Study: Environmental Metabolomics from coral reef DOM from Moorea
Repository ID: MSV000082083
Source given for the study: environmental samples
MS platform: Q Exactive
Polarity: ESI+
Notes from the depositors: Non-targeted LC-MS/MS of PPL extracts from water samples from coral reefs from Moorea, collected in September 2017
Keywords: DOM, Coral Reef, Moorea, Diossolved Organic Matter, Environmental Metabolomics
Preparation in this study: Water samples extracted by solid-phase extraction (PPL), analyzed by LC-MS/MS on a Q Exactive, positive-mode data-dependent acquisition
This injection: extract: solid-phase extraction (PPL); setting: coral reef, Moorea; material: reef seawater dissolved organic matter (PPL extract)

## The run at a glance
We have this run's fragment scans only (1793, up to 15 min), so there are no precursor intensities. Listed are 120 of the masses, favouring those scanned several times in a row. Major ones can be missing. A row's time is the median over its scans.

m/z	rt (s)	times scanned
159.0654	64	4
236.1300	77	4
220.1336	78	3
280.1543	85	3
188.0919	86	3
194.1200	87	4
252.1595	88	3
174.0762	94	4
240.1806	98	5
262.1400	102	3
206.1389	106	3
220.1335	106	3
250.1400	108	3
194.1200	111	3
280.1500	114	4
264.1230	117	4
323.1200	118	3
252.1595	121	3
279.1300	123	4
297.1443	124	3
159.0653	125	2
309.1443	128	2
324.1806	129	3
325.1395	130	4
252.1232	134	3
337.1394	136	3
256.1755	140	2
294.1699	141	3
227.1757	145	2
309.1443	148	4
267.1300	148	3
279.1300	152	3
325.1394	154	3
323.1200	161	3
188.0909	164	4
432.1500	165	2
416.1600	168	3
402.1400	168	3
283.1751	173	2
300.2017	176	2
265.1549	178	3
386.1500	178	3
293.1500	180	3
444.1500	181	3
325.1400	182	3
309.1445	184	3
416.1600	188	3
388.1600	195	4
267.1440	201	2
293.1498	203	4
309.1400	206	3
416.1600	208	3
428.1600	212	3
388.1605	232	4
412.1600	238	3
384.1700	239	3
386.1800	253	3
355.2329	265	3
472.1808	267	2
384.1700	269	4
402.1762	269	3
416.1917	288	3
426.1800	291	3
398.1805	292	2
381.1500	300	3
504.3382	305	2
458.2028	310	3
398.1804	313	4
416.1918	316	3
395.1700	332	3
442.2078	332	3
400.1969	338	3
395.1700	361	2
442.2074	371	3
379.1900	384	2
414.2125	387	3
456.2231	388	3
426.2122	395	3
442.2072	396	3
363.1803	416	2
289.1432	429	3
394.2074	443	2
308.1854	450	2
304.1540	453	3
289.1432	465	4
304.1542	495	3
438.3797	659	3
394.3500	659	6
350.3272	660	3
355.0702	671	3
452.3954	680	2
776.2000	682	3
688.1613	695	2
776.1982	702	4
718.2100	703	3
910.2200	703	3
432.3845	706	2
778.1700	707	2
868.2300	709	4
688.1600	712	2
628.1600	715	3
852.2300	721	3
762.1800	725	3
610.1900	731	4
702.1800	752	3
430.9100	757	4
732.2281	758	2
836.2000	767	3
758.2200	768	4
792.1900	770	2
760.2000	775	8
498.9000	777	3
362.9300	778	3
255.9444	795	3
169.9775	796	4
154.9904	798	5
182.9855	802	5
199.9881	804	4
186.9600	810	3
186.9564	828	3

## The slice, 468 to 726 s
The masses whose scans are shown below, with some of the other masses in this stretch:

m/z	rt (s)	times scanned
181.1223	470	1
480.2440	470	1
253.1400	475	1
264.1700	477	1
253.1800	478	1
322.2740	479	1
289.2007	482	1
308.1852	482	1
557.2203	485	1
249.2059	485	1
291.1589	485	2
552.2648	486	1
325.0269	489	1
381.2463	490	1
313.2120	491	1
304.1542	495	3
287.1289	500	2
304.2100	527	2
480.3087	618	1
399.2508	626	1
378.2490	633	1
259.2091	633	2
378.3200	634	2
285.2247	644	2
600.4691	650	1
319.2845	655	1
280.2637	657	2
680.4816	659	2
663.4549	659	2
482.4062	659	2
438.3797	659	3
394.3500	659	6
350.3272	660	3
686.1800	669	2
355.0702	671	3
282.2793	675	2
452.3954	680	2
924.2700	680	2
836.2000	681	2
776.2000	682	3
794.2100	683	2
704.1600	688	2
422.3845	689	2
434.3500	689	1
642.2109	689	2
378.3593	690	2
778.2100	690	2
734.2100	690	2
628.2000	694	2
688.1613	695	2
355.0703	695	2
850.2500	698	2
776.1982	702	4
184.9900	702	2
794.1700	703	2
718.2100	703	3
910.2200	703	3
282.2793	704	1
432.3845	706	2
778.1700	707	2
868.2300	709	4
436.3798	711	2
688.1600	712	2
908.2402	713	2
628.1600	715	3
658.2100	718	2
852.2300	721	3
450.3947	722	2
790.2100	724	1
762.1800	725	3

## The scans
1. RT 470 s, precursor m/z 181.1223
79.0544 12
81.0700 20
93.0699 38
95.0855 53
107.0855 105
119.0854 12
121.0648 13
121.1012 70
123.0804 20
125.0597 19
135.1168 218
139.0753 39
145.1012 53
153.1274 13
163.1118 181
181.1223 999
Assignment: Neutral formula C11H16O2 ([M+H]+); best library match Dihydroactinidiolide, SMILES CC1(C)CCCC2(C)OC(=O)C=C12.
Peak assignments: 79.0544 C6H7+ | 81.0700 C6H9+ | 93.0699 C7H9+ | 95.0855 C7H11+ | 107.0855 C8H11+ | 119.0854 C9H11+ | 121.0648 C8H9O+ | 121.1012 C9H13+ | 123.0804 C8H11O+ | 125.0597 C7H9O2+ | 135.1168 C10H15+ | 139.0753 C8H11O2+ | 145.1012 C11H13+ | 153.1274 C10H17O+ | 163.1118 C11H15O+ | 181.1223 C11H17O2+ precursor

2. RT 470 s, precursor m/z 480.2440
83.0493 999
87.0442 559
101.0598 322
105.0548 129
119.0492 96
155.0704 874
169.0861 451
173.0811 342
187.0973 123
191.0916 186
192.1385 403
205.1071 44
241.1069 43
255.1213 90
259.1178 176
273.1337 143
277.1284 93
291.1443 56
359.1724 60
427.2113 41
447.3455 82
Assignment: Low-mass fragments fit 173.0811 C8H13O4+, 169.0861 C9H13O3+, 155.0704 C8H11O3+, 105.0548 C4H9O3+, 101.0598 C5H9O2+, 87.0442 C4H7O2+, 83.0493 C5H7O+.

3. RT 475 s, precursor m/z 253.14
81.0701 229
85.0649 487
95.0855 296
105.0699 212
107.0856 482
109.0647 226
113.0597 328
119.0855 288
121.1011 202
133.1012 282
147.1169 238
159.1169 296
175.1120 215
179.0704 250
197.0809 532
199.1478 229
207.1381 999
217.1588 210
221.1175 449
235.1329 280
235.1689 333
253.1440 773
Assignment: Low-mass fragments fit 113.0597 C6H9O2+, 95.0855 C7H11+, 85.0649 C5H9O+, 81.0701 C6H9+.

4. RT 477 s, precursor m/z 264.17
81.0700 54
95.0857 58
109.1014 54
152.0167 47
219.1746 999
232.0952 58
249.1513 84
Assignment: Low-mass fragments fit 109.1014 C8H13+, 95.0857 C7H11+, 81.0700 C6H9+.

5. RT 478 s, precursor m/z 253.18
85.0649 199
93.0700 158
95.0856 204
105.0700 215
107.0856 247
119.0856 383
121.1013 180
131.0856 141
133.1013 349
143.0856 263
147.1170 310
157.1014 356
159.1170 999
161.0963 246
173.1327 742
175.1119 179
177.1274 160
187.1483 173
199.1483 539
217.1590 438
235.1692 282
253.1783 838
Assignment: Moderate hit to ilicic acid, C=C(C(=O)O)C1CCC2(C)CCCC(C)(O)C2C1; C15H24O3 as [M+H]+. The formula is firmer than the structure.
Peak assignments: 85.0649 C5H9O+ | 93.0700 C7H9+ | 95.0856 C7H11+ | 105.0700 C8H9+ | 107.0856 C8H11+ | 119.0856 C9H11+ | 121.1013 C9H13+ | 131.0856 C10H11+ | 133.1013 C10H13+ | 147.1170 C11H15+ | 157.1014 C12H13+ | 159.1170 C12H15+ | 173.1327 C13H17+ | 177.1274 C12H17O+ | 199.1483 C15H19+ | 217.1590 C15H21O+ | 235.1692 C15H23O2+ | 253.1783 C15H25O3+ precursor

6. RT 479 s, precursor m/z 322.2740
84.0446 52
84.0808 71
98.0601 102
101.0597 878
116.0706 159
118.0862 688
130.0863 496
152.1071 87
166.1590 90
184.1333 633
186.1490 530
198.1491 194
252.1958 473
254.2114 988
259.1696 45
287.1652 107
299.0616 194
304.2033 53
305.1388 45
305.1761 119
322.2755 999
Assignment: Low-mass fragments fit 166.1590 C11H20N+, 152.1071 C9H14NO+, 130.0863 C6H12NO2+, 118.0862 C5H12NO2+, 116.0706 C5H10NO2+, 101.0597 C5H9O2+, 98.0601 C5H8NO+, 84.0808 C5H10N+, 84.0446 C4H6NO+.

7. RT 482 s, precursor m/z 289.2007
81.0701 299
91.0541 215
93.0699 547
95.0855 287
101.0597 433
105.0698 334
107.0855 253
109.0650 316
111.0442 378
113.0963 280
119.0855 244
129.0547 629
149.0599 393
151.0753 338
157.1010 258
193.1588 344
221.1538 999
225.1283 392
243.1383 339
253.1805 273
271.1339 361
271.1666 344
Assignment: Low-mass fragments fit 129.0547 C6H9O3+, 113.0963 C7H13O+, 101.0597 C5H9O2+, 95.0855 C7H11+, 81.0701 C6H9+.

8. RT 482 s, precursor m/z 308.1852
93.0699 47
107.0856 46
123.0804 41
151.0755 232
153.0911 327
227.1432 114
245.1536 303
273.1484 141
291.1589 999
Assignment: Low-mass fragments fit 153.0911 C9H13O2+, 151.0755 C9H11O2+.

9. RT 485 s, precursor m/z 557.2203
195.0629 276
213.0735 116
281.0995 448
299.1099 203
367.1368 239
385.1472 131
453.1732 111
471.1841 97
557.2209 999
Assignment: Unassigned.

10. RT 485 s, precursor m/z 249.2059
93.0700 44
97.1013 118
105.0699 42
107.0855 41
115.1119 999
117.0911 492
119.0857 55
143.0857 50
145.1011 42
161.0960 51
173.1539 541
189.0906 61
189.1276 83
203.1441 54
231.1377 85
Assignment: Low-mass fragments fit 173.1539 C10H21O2+, 117.0911 C6H13O2+, 115.1119 C7H15O+.

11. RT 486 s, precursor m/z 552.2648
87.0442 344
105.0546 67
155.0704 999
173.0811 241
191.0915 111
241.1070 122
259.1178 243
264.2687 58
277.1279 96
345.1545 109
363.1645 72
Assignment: Low-mass fragments fit 173.0811 C8H13O4+, 155.0704 C8H11O3+, 105.0546 C4H9O3+, 87.0442 C4H7O2+.

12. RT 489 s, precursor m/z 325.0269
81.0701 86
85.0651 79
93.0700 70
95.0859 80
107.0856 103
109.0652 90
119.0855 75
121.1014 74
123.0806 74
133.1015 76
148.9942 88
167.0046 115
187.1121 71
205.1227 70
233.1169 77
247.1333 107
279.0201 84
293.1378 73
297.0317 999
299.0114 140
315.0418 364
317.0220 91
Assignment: Low-mass fragments fit 123.0806 C8H11O+, 121.1014 C9H13+, 119.0855 C9H11+, 109.0652 C7H9O+, 107.0856 C8H11+, 95.0859 C7H11+, 93.0700 C7H9+, 85.0651 C5H9O+, 81.0701 C6H9+.

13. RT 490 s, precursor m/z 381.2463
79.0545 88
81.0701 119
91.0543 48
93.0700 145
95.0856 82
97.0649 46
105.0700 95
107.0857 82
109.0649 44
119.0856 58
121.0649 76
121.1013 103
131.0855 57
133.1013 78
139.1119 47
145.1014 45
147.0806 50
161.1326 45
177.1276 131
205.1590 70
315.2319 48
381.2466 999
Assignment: Low-mass fragments fit 161.1326 C12H17+, 145.1014 C11H13+, 139.1119 C9H15O+, 133.1013 C10H13+, 131.0855 C10H11+, 121.1013 C9H13+, 121.0649 C8H9O+, 119.0856 C9H11+, 109.0649 C7H9O+, 107.0857 C8H11+, 105.0700 C8H9+, 97.0649 C6H9O+, 95.0856 C7H11+, 93.0700 C7H9+, 91.0543 C7H7+, 81.0701 C6H9+, 79.0545 C6H7+. Often a marker: 91.0543 (benzyl or tropylium); isomers are possible.

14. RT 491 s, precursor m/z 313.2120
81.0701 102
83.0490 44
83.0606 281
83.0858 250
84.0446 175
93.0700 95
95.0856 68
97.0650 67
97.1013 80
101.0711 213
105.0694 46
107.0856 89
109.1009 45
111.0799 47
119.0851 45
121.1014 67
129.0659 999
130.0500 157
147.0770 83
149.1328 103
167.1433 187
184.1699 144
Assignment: [M+H]+ of C16H28N2O4. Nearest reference: FA 11:1 amide of glutamine; the fit is partial. Belongs to N-acyl amide.
Peak assignments: 81.0701 C6H9+ | 83.0606 C4H7N2+ | 83.0858 C6H11+ | 84.0446 C4H6NO+ | 93.0700 C7H9+ | 95.0856 C7H11+ | 97.0650 C6H9O+ | 97.1013 C7H13+ | 101.0711 C4H9N2O+ | 107.0856 C8H11+ | 109.1009 C8H13+ | 111.0799 C7H11O+ | 121.1014 C9H13+ | 129.0659 C5H9N2O2+ | 130.0500 C5H8NO3+ | 147.0770 C5H11N2O3+ | 149.1328 C11H17+ | 167.1433 C11H19O+ | 184.1699 C11H22NO+

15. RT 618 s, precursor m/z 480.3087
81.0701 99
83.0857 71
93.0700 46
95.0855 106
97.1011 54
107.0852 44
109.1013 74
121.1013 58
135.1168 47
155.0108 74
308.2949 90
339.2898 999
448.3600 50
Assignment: Lipid: LPE 18:1 (C23H46NO7P, [M+H]+).
Peak assignments: 81.0701 C6H9+ | 83.0857 C6H11+ | 93.0700 C7H9+ | 95.0855 C7H11+ | 97.1011 C7H13+ | 107.0852 C8H11+ | 109.1013 C8H13+ | 121.1013 C9H13+ | 135.1168 C10H15+ | 155.0108 C3H8O5P+ | 308.2949 C20H38NO+ | 339.2898 C21H39O3+

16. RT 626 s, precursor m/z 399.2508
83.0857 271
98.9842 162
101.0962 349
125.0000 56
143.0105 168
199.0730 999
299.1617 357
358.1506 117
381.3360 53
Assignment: Tentative: Tri(butoxyethyl)phosphate (C18H39O7P, [M+H]+), CCCCOCCOP(=O)(OCCOCCCC)OCCOCCCC, or a close isomer. (Organic phosphoric acids and derivatives).
Peak assignments: 83.0857 C6H11+ | 98.9842 H4O4P+ | 101.0962 C6H13O+ | 125.0000 C2H6O4P+ | 143.0105 C2H8O5P+ | 199.0730 C6H16O5P+ | 299.1617 C12H28O6P+

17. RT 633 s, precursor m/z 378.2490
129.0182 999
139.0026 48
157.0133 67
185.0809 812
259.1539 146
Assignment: Neutral formula C18H32O7 ([M+NH4]+); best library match Tributyl citrate, SMILES CCCCOC(=O)CC(O)(CC(=O)OCCCC)C(=O)OCCCC. Compound class: Organic acids and derivatives / Carboxylic acids and derivatives.
Peak assignments: 129.0182 C5H5O4+ | 157.0133 C6H5O5+ | 185.0809 C9H13O4+ | 259.1539 C13H23O5+

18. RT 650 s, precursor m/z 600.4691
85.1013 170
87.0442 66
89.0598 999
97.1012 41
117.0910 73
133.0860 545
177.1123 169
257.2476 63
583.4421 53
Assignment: Neutral formula C30H62O10 ([M+NH4]+); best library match Polidocanol, SMILES CCCCCCCCCCCCOCCOCCOCCOCCOCCOCCOCCOCCOCCO. Branching and double-bond position are not determined by this spectrum.
Peak assignments: 85.1013 C6H13+ | 87.0442 C4H7O2+ | 89.0598 C4H9O2+ | 97.1012 C7H13+ | 117.0910 C6H13O2+ | 133.0860 C6H13O3+ | 177.1123 C8H17O4+ | 257.2476 C16H33O2+ | 583.4421 C30H63O10+

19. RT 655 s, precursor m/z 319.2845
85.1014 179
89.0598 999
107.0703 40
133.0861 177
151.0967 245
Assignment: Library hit: Triethylene Glycol Monododecyl Ether; C18H38O4; [M+H]+; C(CCCCCCCC)CCCOCCOCCOCCO. Chain, branch and double-bond positions are not determined.
Peak assignments: 85.1014 C6H13+ | 107.0703 C4H11O3+ | 151.0967 C6H15O4+

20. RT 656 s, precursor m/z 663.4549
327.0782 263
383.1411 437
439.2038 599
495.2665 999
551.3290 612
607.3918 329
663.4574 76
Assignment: Tris(2,4-di-tert-butylphenyl)phosphate, C42H63O4P, [M+H]+, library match (level 2). SMILES CC(C)(C)c1ccc(OP(=O)(Oc2ccc(C(C)(C)C)cc2C(C)(C)C)Oc2ccc(C(C)(C)C)cc2C(C)(C)C)c(C(C)(C)C)c1. Class: Organic acids and derivatives > Organic phosphoric acids and derivatives.
Peak assignments: 383.1411 C22H24O4P+ | 439.2038 C26H32O4P+ | 495.2665 C30H40O4P+ | 551.3290 C34H48O4P+ | 607.3918 C38H56O4P+ | 663.4574 C42H64O4P+ precursor

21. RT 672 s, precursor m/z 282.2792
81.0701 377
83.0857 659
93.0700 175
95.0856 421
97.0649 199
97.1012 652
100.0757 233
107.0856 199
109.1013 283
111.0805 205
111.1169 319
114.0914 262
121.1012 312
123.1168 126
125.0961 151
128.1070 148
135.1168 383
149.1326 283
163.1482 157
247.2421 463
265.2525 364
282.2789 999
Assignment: Lipid FA 18:1 amide (C18H35NO, [M+H]+), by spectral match.
Peak assignments: 81.0701 C6H9+ | 83.0857 C6H11+ | 93.0700 C7H9+ | 95.0856 C7H11+ | 97.0649 C6H9O+ | 97.1012 C7H13+ | 100.0757 C5H10NO+ | 107.0856 C8H11+ | 109.1013 C8H13+ | 111.0805 C7H11O+ | 111.1169 C8H15+ | 114.0914 C6H12NO+ | 121.1012 C9H13+ | 123.1168 C9H15+ | 125.0961 C8H13O+ | 128.1070 C7H14NO+ | 135.1168 C10H15+ | 149.1326 C11H17+ | 247.2421 C18H31+ | 265.2525 C18H33O+ | 282.2789 C18H36NO+ precursor

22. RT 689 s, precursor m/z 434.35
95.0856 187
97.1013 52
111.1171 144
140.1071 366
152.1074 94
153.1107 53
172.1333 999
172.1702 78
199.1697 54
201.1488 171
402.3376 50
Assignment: Low-mass fragments fit 172.1333 C9H18NO2+, 152.1074 C9H14NO+, 140.1071 C8H14NO+, 111.1171 C8H15+, 97.1013 C7H13+, 95.0856 C7H11+.

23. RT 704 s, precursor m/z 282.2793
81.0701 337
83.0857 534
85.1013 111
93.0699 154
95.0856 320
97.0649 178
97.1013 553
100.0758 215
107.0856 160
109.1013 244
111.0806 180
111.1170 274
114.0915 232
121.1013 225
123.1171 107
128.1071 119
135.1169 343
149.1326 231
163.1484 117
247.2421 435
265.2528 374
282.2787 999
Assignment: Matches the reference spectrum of FA 18:1 amide: C18H35NO, ion [M+H]+. (fatty acid amide).
Peak assignments: 81.0701 C6H9+ | 83.0857 C6H11+ | 85.1013 C6H13+ | 93.0699 C7H9+ | 95.0856 C7H11+ | 97.0649 C6H9O+ | 97.1013 C7H13+ | 100.0758 C5H10NO+ | 107.0856 C8H11+ | 109.1013 C8H13+ | 111.0806 C7H11O+ | 111.1170 C8H15+ | 114.0915 C6H12NO+ | 121.1013 C9H13+ | 123.1171 C9H15+ | 128.1071 C7H14NO+ | 135.1169 C10H15+ | 149.1326 C11H17+ | 247.2421 C18H31+ | 265.2528 C18H33O+ | 282.2787 C18H36NO+ precursor

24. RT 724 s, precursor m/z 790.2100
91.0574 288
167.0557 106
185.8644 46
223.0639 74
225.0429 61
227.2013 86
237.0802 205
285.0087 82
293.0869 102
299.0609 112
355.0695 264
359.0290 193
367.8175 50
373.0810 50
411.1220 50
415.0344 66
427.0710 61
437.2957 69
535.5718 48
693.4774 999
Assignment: Likely siloxane background ion. This scan alone may not settle the call. (p = 0.93)

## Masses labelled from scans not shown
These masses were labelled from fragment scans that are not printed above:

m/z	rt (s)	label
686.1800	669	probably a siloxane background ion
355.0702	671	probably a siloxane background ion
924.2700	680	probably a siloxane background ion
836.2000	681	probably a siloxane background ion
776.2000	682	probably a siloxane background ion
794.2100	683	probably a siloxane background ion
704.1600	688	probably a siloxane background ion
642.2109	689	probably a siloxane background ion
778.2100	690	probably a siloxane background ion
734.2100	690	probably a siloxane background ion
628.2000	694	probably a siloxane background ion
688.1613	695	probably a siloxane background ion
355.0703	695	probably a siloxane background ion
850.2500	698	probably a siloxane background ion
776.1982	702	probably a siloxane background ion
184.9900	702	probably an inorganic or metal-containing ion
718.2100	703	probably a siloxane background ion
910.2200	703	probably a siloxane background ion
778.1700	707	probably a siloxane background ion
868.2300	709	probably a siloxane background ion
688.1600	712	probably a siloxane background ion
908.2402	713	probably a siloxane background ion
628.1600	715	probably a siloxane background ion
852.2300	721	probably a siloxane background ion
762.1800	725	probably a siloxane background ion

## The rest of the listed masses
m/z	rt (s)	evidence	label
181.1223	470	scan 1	putatively Dihydroactinidiolide, C11H16O2 [M+H]+
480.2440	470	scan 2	unlabelled
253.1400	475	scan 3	unlabelled
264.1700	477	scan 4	unlabelled
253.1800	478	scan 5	tentatively ilicic acid or an isomer, C15H24O3 [M+H]+
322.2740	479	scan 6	unlabelled
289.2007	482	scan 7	unlabelled
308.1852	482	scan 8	unlabelled
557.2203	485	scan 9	unlabelled
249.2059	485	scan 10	unlabelled
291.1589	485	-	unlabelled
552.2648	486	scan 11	unlabelled
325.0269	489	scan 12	unlabelled
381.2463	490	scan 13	unlabelled
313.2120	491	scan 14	tentatively FA 11:1 amide of glutamine or an isomer, C16H28N2O4 [M+H]+
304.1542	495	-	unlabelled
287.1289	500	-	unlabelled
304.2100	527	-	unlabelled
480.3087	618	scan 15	LPE 18:1, C23H46NO7P [M+H]+
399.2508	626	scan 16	tentatively Tri(butoxyethyl)phosphate or an isomer, C18H39O7P [M+H]+, usually a lab contaminant
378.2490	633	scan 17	putatively Tributyl citrate, C18H32O7 [M+NH4]+, usually a lab contaminant
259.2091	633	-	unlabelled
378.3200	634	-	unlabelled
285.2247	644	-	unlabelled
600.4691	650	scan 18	putatively Polidocanol or an isomer, C30H62O10 [M+NH4]+, usually a lab contaminant
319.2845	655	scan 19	putatively Triethylene Glycol Monododecyl Ether or an isomer, C18H38O4 [M+H]+, usually a lab contaminant
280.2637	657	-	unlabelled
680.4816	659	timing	probably [M+NH4]+ of the molecule that gives 663.4549 (putatively Tris(2,4-di-tert-butylphenyl)phosphate), usually a lab contaminant
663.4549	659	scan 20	putatively Tris(2,4-di-tert-butylphenyl)phosphate, C42H63O4P [M+H]+, usually a lab contaminant
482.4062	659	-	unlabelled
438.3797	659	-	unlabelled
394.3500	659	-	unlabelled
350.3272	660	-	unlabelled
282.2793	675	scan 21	putatively FA 18:1 amide, C18H35NO [M+H]+, usually a lab contaminant
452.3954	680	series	likely a PEG-type polymer or detergent, in a series 44.026 Da apart in neutral mass
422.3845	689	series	likely a PEG-type polymer or detergent, in a series 44.026 Da apart in neutral mass
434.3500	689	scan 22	unlabelled
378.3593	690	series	likely a PEG-type polymer or detergent, in a series 44.026 Da apart in neutral mass
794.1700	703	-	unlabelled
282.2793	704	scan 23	putatively FA 18:1 amide, C18H35NO [M+H]+, usually a lab contaminant
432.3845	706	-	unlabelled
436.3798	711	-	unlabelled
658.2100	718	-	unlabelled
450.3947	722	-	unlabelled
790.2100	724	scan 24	probably a siloxane background ion

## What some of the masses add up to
- At 659 s, 2 masses probably come from one molecule, putatively Tris(2,4-di-tert-butylphenyl)phosphate (C42H63O4P), usually a lab contaminant: 663.4549 [M+H]+ and 680.4816 [M+NH4]+.